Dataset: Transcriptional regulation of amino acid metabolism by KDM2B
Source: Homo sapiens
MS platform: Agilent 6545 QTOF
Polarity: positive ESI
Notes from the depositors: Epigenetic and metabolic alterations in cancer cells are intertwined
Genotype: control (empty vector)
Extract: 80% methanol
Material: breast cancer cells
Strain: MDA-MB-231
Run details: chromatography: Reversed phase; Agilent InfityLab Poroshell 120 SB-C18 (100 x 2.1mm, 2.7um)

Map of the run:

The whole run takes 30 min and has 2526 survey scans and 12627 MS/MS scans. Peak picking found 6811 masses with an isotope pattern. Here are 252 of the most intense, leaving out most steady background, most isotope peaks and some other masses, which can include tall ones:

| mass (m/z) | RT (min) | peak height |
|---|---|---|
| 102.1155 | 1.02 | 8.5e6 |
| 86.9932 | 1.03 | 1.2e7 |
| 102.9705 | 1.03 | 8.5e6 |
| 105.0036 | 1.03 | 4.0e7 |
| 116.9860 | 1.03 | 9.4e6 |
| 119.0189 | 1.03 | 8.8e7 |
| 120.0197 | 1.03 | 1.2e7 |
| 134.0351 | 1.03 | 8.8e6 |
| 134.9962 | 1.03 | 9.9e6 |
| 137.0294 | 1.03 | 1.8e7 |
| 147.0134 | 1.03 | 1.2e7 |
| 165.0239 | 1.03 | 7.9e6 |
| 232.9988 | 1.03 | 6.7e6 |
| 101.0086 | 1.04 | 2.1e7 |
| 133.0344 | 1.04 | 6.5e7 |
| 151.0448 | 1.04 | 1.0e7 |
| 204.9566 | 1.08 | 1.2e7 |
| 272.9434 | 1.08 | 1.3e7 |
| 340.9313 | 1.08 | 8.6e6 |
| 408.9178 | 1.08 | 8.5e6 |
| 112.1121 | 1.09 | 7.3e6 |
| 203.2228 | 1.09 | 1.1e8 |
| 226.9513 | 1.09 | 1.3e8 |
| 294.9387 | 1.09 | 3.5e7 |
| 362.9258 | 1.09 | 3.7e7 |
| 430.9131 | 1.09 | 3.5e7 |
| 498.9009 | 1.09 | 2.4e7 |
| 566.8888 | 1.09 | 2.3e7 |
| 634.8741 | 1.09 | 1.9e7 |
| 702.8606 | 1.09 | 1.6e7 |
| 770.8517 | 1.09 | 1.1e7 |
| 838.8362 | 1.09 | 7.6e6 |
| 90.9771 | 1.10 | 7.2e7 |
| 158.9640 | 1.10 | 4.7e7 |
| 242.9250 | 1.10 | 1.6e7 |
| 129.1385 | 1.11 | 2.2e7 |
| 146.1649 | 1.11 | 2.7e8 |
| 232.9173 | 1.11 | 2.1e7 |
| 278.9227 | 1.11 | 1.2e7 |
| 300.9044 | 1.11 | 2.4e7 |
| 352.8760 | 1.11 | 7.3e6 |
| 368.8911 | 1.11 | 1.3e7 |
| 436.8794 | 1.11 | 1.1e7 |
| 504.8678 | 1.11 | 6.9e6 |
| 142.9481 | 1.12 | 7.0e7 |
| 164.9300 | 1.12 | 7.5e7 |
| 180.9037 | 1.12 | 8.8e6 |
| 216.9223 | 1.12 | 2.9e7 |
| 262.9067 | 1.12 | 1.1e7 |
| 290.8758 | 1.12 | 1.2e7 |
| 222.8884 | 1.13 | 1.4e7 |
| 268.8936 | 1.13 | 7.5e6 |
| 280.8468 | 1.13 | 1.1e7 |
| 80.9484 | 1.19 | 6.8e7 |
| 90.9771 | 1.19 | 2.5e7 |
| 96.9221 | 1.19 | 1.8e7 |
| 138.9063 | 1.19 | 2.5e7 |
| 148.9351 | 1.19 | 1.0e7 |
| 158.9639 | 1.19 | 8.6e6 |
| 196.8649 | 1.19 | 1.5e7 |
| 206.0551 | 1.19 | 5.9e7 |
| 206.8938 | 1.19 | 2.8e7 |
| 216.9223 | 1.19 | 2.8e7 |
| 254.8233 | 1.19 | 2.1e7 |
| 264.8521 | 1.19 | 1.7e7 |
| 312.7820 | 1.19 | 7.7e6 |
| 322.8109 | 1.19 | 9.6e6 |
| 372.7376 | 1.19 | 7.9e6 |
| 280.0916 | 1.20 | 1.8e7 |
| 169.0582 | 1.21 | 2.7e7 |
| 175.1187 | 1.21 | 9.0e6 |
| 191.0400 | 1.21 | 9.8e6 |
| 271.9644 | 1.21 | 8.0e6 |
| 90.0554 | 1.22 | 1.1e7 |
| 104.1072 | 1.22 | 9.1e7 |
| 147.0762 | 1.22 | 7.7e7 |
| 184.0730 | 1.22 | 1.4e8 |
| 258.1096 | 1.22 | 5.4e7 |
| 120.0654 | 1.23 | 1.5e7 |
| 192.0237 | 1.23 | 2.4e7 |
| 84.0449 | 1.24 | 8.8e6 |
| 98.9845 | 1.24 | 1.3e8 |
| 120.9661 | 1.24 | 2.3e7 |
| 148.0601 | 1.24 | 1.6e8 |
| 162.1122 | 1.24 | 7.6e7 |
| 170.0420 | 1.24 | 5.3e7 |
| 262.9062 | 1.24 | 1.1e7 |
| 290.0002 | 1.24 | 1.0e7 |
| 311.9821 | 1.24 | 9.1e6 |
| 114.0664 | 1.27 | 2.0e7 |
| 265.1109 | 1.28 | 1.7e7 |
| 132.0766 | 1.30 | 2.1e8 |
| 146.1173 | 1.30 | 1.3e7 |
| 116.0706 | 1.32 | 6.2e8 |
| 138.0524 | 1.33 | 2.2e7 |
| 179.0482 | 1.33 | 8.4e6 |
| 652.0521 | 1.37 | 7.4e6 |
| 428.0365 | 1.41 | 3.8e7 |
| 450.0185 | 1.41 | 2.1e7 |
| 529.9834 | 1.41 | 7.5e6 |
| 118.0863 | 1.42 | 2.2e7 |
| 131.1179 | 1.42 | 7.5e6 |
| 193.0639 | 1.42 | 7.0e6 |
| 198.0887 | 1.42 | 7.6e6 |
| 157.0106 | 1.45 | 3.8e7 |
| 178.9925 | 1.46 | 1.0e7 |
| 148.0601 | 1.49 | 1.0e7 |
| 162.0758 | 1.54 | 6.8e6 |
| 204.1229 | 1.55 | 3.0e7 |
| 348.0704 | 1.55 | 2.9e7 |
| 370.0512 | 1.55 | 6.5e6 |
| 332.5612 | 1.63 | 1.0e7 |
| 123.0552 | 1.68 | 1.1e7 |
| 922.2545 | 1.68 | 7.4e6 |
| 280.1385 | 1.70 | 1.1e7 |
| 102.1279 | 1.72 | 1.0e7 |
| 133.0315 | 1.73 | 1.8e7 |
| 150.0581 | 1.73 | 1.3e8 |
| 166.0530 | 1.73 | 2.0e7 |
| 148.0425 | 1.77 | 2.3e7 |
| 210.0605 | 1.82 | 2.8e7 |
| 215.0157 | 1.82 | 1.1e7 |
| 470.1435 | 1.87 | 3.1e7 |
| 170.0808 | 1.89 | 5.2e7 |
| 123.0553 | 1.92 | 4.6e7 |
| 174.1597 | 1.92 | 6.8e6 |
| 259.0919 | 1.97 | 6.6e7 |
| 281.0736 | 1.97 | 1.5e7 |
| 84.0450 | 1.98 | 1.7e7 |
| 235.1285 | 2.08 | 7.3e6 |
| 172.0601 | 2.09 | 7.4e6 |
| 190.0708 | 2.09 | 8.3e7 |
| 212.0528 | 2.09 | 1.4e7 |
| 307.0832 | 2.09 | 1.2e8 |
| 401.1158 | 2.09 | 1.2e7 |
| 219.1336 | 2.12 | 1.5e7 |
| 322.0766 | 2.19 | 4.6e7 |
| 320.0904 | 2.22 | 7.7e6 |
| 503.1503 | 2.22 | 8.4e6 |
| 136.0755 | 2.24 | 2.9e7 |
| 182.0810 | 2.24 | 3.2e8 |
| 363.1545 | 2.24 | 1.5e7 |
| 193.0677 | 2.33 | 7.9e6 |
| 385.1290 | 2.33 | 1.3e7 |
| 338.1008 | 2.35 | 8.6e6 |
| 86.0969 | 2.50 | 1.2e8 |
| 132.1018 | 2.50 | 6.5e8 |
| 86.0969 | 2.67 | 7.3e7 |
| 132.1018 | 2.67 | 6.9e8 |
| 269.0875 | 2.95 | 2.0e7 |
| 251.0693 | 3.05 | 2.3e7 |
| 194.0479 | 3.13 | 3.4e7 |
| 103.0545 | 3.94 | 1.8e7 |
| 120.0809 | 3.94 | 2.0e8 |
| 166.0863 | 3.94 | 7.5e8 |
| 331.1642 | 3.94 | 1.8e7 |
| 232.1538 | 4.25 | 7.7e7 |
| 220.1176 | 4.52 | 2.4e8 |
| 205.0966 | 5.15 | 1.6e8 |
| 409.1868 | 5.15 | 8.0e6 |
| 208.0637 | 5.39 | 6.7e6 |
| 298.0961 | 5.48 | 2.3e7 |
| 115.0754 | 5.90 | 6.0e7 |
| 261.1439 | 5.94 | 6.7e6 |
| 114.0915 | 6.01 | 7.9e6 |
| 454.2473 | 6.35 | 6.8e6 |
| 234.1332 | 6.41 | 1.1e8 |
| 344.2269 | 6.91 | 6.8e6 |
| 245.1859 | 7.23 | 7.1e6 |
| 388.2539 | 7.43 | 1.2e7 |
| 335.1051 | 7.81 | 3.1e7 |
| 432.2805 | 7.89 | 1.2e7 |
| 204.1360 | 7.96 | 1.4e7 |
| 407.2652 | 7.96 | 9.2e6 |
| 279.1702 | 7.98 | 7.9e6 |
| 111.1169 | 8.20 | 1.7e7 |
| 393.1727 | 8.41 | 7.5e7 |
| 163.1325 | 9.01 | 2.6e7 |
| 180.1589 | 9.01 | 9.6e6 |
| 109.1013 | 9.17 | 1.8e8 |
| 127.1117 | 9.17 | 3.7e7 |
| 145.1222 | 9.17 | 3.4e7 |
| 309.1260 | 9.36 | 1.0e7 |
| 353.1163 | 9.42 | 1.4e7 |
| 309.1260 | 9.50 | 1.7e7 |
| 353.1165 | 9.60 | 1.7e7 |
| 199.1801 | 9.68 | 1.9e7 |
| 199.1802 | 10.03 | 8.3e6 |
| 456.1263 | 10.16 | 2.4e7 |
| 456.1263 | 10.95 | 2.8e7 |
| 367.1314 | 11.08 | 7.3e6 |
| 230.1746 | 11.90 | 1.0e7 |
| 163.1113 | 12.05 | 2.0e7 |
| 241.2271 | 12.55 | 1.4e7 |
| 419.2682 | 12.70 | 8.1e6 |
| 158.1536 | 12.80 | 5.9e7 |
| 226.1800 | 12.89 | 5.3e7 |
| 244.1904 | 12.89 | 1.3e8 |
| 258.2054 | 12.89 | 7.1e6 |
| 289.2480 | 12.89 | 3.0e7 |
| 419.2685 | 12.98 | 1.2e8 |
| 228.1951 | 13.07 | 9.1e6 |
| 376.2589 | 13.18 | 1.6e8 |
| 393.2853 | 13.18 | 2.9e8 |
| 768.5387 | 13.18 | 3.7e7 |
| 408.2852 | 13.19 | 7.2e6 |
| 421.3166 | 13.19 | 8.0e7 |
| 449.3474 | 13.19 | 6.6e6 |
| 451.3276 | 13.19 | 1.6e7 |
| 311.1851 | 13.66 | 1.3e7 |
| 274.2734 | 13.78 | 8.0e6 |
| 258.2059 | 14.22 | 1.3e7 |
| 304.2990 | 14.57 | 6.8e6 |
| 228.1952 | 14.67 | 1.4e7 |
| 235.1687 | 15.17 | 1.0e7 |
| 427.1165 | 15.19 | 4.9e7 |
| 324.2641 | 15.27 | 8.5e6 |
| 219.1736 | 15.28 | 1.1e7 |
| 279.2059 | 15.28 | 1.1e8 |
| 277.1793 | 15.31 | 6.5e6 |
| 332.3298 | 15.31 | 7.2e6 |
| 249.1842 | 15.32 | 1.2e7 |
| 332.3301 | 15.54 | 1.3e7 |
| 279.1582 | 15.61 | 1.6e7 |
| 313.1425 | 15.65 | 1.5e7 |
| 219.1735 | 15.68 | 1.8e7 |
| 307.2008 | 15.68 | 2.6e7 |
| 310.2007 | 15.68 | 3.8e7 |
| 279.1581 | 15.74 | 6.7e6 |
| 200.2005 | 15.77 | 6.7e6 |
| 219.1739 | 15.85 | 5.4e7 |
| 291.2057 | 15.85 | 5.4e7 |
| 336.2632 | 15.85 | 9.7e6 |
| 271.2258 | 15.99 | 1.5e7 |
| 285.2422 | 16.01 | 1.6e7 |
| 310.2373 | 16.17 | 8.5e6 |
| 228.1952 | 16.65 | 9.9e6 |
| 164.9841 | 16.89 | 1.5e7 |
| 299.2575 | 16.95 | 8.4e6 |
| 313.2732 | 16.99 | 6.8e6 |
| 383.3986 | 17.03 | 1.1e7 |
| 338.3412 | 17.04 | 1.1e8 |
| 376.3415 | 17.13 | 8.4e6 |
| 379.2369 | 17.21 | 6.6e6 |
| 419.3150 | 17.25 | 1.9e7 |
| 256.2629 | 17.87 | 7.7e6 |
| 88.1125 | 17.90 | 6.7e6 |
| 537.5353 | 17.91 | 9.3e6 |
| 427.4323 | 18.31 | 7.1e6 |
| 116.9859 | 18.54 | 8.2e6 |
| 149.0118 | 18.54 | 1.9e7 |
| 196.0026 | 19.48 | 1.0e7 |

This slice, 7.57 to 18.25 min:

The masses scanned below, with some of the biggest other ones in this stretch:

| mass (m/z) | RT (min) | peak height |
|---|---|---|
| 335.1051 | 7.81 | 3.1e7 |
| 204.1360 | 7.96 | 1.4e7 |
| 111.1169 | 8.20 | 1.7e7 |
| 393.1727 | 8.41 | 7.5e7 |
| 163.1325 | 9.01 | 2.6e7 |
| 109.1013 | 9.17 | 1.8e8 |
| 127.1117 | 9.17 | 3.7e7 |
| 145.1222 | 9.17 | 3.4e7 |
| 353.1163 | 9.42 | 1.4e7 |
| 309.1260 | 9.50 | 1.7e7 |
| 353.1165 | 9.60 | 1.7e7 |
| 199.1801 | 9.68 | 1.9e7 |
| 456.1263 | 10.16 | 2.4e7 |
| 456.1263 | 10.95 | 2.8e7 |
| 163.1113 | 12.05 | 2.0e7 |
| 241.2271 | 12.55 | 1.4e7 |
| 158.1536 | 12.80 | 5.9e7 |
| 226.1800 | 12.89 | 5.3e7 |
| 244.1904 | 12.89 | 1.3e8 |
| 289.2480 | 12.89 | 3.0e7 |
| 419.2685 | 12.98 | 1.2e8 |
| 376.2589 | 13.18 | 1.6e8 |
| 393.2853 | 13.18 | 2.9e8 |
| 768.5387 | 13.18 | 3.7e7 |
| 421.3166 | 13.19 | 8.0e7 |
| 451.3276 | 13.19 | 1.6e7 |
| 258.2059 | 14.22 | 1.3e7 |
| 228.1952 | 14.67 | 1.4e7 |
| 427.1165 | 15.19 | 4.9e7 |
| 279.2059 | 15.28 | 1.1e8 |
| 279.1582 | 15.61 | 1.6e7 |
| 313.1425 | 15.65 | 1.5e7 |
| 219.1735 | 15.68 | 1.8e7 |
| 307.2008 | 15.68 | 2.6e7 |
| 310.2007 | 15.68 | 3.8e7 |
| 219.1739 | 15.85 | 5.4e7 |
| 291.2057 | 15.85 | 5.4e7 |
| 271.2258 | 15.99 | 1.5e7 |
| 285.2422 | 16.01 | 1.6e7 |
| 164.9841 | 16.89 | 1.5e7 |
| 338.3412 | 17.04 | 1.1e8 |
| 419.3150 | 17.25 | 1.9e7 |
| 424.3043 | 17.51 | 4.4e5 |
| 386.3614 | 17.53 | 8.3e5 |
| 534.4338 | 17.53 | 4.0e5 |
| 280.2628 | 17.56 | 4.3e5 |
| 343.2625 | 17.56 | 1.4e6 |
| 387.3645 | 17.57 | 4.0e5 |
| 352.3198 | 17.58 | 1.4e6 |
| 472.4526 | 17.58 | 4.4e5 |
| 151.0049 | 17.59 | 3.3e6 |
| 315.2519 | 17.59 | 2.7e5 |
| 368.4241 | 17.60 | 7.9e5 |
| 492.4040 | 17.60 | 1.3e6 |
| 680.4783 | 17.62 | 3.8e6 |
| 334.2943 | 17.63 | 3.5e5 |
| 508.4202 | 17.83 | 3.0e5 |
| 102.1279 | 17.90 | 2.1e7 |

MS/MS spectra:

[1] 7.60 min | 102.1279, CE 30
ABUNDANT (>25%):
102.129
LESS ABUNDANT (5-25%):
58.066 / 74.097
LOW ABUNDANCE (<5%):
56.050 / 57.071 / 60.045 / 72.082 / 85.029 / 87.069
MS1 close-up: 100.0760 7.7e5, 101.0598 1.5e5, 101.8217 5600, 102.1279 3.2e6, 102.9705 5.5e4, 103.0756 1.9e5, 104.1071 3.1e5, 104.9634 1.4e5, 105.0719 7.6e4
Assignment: Likely Triethylamine, CCN(CC)CC (C6H15N, [M+H]+). Estimated probability 0.76. Class: Organonitrogen compounds.
Ranked candidates for C6H15N [M+H]+: Triethylamine, CCN(CC)CC 76%; none of these 24%
Annotated peaks: 102.129 C6H16N+ (precursor); 74.097 C4H12N+ (loss of C2H4); 72.082 C4H10N+ (loss of C2H6); 58.066 C3H8N+ (loss of C3H8); 57.071 C4H9+ (loss of C2H7N)

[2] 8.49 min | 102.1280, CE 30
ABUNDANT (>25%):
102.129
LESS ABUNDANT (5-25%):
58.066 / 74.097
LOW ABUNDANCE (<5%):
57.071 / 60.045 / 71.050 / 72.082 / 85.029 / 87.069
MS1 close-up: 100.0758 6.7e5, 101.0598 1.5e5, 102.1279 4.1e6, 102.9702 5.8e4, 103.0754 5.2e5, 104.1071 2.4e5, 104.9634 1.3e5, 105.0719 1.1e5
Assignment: Likely Triethylamine, CCN(CC)CC (C6H15N, [M+H]+). Estimated probability 0.77. Class: Organonitrogen compounds.
Ranked candidates for C6H15N [M+H]+: Triethylamine, CCN(CC)CC 77%; none of these 23%
Annotated peaks: 102.129 C6H16N+ (precursor); 74.097 C4H12N+ (loss of C2H4); 72.082 C4H10N+ (loss of C2H6); 58.066 C3H8N+ (loss of C3H8); 57.071 C4H9+ (loss of C2H7N)

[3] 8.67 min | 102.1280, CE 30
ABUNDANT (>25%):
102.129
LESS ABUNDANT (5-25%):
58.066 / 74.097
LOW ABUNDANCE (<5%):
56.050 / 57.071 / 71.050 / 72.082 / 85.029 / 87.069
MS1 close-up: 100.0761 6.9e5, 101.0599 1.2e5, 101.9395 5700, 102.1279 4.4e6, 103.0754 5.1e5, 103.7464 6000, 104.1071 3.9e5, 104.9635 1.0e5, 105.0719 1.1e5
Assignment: Likely Triethylamine, CCN(CC)CC (C6H15N, [M+H]+). Estimated probability 0.77. Class: Organonitrogen compounds.
Ranked candidates for C6H15N [M+H]+: Triethylamine, CCN(CC)CC 77%; none of these 23%
Annotated peaks: 102.129 C6H16N+ (precursor); 74.097 C4H12N+ (loss of C2H4); 72.082 C4H10N+ (loss of C2H6); 58.066 C3H8N+ (loss of C3H8); 57.071 C4H9+ (loss of C2H7N)

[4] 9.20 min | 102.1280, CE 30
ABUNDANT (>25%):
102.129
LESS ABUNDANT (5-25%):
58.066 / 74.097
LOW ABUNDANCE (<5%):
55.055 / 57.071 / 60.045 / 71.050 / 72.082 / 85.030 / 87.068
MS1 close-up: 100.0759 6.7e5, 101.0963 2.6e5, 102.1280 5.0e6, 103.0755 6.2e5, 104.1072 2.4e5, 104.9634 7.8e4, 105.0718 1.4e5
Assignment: Tentatively Triethylamine, CCN(CC)CC (C6H15N, [M+H]+). Estimated probability 0.54. Class: Organonitrogen compounds.
Ranked candidates for C6H15N [M+H]+: Triethylamine, CCN(CC)CC 54%; none of these 46%
Annotated peaks: 102.129 C6H16N+ (precursor); 74.097 C4H12N+ (loss of C2H4); 72.082 C4H10N+ (loss of C2H6); 58.066 C3H8N+ (loss of C3H8); 57.071 C4H9+ (loss of C2H7N); 55.055 C4H7+

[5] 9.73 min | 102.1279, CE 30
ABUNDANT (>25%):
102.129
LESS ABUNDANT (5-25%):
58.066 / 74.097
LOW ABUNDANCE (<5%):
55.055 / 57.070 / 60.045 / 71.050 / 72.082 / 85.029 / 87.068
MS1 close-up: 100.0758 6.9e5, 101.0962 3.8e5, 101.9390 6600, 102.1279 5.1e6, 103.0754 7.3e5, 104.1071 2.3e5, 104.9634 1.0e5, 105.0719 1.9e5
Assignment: Likely Triethylamine, CCN(CC)CC (C6H15N, [M+H]+). Estimated probability 0.77. Class: Organonitrogen compounds.
Ranked candidates for C6H15N [M+H]+: Triethylamine, CCN(CC)CC 77%; none of these 23%
Annotated peaks: 102.129 C6H16N+ (precursor); 74.097 C4H12N+ (loss of C2H4); 72.082 C4H10N+ (loss of C2H6); 58.066 C3H8N+ (loss of C3H8); 57.070 C4H9+ (loss of C2H7N)

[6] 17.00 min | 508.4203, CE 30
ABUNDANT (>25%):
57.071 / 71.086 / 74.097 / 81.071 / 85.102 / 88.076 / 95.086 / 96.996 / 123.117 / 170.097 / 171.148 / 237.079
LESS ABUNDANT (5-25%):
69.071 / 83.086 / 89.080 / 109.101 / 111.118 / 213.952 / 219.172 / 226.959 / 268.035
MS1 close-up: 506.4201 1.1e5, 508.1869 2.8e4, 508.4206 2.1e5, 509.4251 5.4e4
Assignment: Fragments with one fitting formula: 170.097 C12H12N+, 111.118 C8H15+, 109.101 C8H13+, 95.086 C7H11+, 88.076 C4H10NO+, 85.102 C6H13+, 83.086 C6H11+, 81.071 C6H9+, 74.097 C4H12N+, 71.086 C5H11+, 69.071 C5H9+.

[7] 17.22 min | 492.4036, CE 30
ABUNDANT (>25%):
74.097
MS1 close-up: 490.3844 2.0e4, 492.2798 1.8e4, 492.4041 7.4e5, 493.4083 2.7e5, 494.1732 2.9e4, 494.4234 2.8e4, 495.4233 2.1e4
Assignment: Tentative composition C30H54NO4+. Estimated probability 0.82.

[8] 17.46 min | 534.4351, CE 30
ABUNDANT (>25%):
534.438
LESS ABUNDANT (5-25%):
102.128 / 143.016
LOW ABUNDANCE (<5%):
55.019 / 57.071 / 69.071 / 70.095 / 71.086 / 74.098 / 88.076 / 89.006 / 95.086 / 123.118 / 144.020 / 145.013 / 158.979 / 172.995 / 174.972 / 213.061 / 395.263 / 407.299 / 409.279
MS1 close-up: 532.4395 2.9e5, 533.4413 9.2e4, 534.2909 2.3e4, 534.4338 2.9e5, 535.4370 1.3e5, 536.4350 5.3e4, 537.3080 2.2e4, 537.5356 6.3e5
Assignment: Fragments with one fitting formula: 123.118 C9H15+, 102.128 C6H16N+, 95.086 C7H11+, 88.076 C4H10NO+, 71.086 C5H11+, 69.071 C5H9+.

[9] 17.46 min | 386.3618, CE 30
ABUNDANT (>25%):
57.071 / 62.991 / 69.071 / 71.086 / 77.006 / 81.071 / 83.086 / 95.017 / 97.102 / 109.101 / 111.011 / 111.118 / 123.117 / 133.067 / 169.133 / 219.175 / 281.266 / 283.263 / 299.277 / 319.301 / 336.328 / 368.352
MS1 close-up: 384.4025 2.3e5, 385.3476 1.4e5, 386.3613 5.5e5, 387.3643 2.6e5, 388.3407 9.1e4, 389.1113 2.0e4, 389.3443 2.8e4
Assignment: Tentative composition C23H48NO3+. Estimated probability 0.78.
Annotated peaks: 336.328 C22H42NO+; 319.301 C22H39O+; 283.263 C18H35O2+; 123.117 C9H15+; 111.118 C8H15+; 109.101 C8H13+; 97.102 C7H13+; 83.086 C6H11+; 81.071 C6H9+; 71.086 C5H11+; 69.071 C5H9+; 57.071 C4H9+

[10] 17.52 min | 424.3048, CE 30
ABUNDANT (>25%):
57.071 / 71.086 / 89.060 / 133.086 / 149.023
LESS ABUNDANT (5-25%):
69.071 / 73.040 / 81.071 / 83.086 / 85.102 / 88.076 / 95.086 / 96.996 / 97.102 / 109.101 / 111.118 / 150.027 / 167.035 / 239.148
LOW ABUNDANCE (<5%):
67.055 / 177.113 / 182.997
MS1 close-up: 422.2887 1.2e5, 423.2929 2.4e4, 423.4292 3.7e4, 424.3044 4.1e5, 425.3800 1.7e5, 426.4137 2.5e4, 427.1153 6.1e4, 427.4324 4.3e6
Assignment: Fragments with one fitting formula: 133.086 C6H13O3+, 111.118 C8H15+, 109.101 C8H13+, 97.102 C7H13+, 95.086 C7H11+, 89.060 C4H9O2+, 88.076 C4H10NO+, 85.102 C6H13+, 83.086 C6H11+, 81.071 C6H9+, 73.040 C2H5N2O+, 71.086 C5H11+, 69.071 C5H9+. Possible markers: 133.086 (polyethylene glycol unit), 89.060 (polyethylene glycol unit).

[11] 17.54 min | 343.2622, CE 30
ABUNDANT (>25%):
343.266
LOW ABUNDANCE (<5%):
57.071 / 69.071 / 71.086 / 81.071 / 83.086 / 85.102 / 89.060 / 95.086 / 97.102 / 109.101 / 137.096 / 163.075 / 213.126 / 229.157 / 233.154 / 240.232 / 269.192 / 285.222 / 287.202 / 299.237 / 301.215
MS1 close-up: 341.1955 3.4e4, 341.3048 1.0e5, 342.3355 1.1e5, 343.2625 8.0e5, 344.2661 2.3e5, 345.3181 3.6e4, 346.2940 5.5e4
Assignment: Tentative composition C23H35O2+. Estimated probability 0.56.
Annotated peaks: 343.266 C23H35O2+ (precursor); 299.237 C21H31O+ (loss of C2H4O); 287.202 C19H27O2+ (loss of C4H8); 285.222 C20H29O+ (loss of C3H6O); 269.192 C19H25O+ (loss of C4H10O); 233.154 C15H21O2+; 163.075 C10H11O2+; 137.096 C9H13O+; 109.101 C8H13+; 97.102 C7H13+; 95.086 C7H11+; 85.102 C6H13+; 83.086 C6H11+; 81.071 C6H9+; 71.086 C5H11+; 69.071 C5H9+; 57.071 C4H9+

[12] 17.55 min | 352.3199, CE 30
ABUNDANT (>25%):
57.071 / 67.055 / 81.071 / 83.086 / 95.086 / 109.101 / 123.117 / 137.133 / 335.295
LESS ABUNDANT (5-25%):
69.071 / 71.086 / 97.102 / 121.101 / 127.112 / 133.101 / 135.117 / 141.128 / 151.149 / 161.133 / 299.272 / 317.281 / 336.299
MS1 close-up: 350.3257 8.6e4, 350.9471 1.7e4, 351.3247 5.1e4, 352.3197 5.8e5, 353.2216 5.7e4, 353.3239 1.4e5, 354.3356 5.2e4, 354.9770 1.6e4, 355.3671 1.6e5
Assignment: A weak lead: FA 22:3, C22H38O2, [M+NH4]+. Estimated probability 0.51.
Annotated peaks: 335.295 C22H39O2+ (loss of NH3); 161.133 C12H17+; 151.149 C11H19+; 141.128 C9H17O+; 137.133 C10H17+; 135.117 C10H15+; 133.101 C10H13+; 127.112 C8H15O+; 123.117 C9H15+; 121.101 C9H13+; 109.101 C8H13+; 97.102 C7H13+; 95.086 C7H11+; 83.086 C6H11+; 81.071 C6H9+; 71.086 C5H11+; 69.071 C5H9+; 67.055 C5H7+; 57.071 C4H9+

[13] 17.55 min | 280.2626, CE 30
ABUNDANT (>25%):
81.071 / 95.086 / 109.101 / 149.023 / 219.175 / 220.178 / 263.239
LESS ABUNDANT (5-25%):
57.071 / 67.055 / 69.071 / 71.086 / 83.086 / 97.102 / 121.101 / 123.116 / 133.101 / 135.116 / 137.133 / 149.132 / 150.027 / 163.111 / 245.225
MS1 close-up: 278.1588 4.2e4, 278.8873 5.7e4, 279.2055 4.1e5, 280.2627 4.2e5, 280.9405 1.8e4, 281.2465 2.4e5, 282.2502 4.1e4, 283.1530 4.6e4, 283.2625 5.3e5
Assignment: Tentative composition C18H34NO+.

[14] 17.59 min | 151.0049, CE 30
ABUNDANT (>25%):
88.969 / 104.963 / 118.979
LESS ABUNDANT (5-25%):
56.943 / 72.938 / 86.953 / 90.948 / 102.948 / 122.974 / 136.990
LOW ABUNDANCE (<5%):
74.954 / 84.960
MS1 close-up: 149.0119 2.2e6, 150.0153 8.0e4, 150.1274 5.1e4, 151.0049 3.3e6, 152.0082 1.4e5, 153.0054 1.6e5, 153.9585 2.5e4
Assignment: Likely inorganic or metal-containing ion. Estimated probability 0.80.

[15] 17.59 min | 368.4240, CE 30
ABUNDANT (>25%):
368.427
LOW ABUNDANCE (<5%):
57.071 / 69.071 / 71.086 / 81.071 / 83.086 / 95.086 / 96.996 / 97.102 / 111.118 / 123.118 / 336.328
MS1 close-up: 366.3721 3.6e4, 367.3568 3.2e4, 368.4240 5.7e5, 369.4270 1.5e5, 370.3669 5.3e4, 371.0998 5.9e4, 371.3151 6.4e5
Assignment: Tentative composition C25H54N+.

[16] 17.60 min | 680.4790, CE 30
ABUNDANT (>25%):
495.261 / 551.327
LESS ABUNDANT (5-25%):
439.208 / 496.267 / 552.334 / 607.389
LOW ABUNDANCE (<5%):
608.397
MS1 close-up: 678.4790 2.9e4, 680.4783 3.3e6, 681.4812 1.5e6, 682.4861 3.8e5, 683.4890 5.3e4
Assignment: Tentative composition C42H67NO4P+. A better scan would help confirm this.

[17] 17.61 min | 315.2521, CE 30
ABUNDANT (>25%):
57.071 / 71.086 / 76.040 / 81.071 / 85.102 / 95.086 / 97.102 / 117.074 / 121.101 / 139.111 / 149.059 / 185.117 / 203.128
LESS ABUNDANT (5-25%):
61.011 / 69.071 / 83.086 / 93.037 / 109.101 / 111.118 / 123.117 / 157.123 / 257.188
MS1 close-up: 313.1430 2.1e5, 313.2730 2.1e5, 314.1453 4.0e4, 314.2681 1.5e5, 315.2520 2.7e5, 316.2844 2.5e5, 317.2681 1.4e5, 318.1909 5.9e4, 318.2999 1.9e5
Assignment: [M+H]+ of C18H34O4; a weak lead is Dibutyl sebacate, CCCCOC(=O)CCCCCCCCC(=O)OCCCC or something close to it. Estimated probability 0.62.
Annotated peaks: 203.128 C10H19O4+; 157.123 C9H17O2+; 139.111 C9H15O+; 123.117 C9H15+; 121.101 C9H13+; 111.118 C8H15+; 109.101 C8H13+; 97.102 C7H13+; 95.086 C7H11+; 85.102 C6H13+; 83.086 C6H11+; 81.071 C6H9+; 71.086 C5H11+; 69.071 C5H9+; 57.071 C4H9+

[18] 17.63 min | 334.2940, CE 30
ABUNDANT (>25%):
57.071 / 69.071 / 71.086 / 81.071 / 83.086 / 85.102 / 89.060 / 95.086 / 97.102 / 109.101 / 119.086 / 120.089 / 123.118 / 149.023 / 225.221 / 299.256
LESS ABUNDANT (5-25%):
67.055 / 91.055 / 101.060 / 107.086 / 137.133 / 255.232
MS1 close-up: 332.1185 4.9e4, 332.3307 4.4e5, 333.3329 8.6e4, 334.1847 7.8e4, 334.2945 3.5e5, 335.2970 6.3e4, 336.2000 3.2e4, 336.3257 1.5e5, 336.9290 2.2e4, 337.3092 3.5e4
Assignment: A weak lead: MG 15:0, C18H36O4, [M+NH4]+. Estimated probability 0.56.
Annotated peaks: 255.232 C16H31O2+; 225.221 C15H29O+; 137.133 C10H17+; 123.118 C9H15+; 119.086 C9H11+; 109.101 C8H13+; 107.086 C8H11+; 101.060 C5H9O2+; 97.102 C7H13+; 95.086 C7H11+; 91.055 C7H7+; 85.102 C6H13+; 83.086 C6H11+; 81.071 C6H9+; 71.086 C5H11+; 69.071 C5H9+; 67.055 C5H7+; 57.071 C4H9+

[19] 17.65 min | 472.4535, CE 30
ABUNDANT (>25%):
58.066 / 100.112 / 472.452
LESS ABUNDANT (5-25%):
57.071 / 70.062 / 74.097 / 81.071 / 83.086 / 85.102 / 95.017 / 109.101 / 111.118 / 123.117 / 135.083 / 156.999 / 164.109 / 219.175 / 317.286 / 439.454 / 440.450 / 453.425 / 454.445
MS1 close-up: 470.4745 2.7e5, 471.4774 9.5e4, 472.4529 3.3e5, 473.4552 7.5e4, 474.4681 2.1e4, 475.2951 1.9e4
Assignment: Losses from the precursor: H2O to 454.445. Fragments with one fitting formula: 111.118 C8H15+, 109.101 C8H13+, 100.112 C6H14N+, 85.102 C6H13+, 83.086 C6H11+, 81.071 C6H9+, 74.097 C4H12N+.

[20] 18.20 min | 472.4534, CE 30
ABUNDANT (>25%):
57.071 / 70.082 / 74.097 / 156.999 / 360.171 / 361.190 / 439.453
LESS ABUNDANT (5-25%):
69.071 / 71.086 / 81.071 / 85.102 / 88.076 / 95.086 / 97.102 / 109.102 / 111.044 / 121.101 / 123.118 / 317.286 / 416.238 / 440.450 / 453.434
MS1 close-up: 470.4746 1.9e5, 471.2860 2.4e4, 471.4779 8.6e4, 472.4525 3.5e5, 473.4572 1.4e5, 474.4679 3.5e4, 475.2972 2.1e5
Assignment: Fragments with one fitting formula: 121.101 C9H13+, 111.044 C6H7O2+, 97.102 C7H13+, 95.086 C7H11+, 88.076 C4H10NO+, 85.102 C6H13+, 81.071 C6H9+, 74.097 C4H12N+, 71.086 C5H11+, 69.071 C5H9+.

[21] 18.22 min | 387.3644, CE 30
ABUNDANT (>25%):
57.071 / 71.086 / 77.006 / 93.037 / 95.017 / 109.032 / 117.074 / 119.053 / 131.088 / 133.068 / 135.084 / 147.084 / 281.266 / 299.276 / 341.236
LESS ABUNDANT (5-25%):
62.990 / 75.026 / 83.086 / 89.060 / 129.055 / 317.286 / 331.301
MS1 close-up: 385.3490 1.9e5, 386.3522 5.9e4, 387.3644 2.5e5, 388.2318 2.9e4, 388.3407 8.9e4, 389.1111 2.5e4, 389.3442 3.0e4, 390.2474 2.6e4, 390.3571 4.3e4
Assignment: Fragments with one fitting formula: 129.055 C6H9O3+, 89.060 C4H9O2+, 83.086 C6H11+, 71.086 C5H11+. Possible markers: 89.060 (polyethylene glycol unit).

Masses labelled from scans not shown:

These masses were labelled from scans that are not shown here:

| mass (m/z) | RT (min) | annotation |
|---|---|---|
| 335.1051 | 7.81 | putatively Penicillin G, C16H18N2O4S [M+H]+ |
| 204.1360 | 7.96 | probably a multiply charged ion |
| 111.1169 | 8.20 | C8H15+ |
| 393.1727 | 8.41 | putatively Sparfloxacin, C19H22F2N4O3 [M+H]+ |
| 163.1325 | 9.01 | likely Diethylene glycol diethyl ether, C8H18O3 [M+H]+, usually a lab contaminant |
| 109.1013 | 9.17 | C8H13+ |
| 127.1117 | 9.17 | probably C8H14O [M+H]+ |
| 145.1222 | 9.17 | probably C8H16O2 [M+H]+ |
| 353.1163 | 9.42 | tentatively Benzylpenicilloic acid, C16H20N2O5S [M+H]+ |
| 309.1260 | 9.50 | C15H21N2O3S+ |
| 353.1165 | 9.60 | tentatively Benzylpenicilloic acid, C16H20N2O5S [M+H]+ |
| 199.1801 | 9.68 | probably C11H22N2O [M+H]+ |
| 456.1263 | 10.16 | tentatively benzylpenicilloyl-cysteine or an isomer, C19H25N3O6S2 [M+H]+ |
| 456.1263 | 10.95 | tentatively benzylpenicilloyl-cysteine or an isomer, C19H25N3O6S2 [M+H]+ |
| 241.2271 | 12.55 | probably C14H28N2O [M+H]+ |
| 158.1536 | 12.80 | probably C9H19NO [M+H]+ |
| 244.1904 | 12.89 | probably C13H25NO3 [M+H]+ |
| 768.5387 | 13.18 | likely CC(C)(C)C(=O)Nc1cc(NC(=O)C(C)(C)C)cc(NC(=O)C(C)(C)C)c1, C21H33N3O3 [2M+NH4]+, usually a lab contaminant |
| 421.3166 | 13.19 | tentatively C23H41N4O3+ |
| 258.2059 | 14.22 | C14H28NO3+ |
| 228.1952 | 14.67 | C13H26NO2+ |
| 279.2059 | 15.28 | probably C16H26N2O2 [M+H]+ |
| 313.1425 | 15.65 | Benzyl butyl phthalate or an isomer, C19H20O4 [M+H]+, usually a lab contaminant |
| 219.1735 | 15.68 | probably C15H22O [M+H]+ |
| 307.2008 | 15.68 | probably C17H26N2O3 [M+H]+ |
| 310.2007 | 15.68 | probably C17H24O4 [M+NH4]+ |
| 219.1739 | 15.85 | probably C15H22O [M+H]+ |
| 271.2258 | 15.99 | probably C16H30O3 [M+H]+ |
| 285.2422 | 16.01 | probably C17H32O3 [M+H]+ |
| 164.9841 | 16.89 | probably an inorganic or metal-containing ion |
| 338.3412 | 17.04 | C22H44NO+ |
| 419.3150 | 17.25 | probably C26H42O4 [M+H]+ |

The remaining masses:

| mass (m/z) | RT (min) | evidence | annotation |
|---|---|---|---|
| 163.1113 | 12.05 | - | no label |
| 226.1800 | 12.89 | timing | probably [M+H-H2O]+ of the molecule that gives 244.1904 (C13H25NO3) |
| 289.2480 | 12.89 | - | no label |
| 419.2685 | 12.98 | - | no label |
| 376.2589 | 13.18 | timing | probably [M+H]+ of the molecule that gives 768.5387 (C21H33N3O3), usually a lab contaminant |
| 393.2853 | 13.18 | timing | probably [M+NH4]+ of the molecule that gives 768.5387 (C21H33N3O3), usually a lab contaminant |
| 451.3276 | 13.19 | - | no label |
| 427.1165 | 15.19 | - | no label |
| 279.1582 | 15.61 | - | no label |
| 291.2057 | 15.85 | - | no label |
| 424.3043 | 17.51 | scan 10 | no label |
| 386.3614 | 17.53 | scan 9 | tentatively C23H48NO3+ |
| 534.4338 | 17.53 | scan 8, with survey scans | probably an isotope peak of 532.4390 |
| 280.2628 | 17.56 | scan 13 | tentatively C18H34NO+ |
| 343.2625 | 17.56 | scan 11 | tentatively C23H35O2+ |
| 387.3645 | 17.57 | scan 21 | no label |
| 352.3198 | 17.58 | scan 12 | tentatively FA 22:3, C22H38O2 [M+NH4]+ |
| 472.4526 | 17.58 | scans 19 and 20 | no label |
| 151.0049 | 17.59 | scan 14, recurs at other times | probably an inorganic or metal-containing ion (perhaps background, or a peak's tail) |
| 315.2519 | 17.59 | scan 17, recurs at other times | tentatively Dibutyl sebacate or an isomer, C18H34O4 [M+H]+, usually a lab contaminant (perhaps background, or a peak's tail) |
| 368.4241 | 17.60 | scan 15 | tentatively C25H54N+ |
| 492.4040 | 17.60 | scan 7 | tentatively C30H54NO4+ |
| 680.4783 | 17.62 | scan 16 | tentatively C42H67NO4P+ |
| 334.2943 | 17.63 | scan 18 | tentatively MG 15:0, C18H36O4 [M+NH4]+ |
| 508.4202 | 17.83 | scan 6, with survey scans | probably an isotope peak of 506.4200 |
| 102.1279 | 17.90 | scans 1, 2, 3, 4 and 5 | likely Triethylamine, C6H15N [M+H]+, usually a lab contaminant |

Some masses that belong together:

- At 12.89 min, 2 masses probably come from one molecule, C13H25NO3: 244.1904 [M+H]+ and 226.1800 [M+H-H2O]+.
- At 13.18 min, 3 masses probably come from one molecule, likely CC(C)(C)C(=O)Nc1cc(NC(=O)C(C)(C)C)cc(NC(=O)C(C)(C)C)c1 (C21H33N3O3), usually a lab contaminant: 768.5387 [2M+NH4]+, 376.2589 [M+H]+ and 393.2853 [M+NH4]+.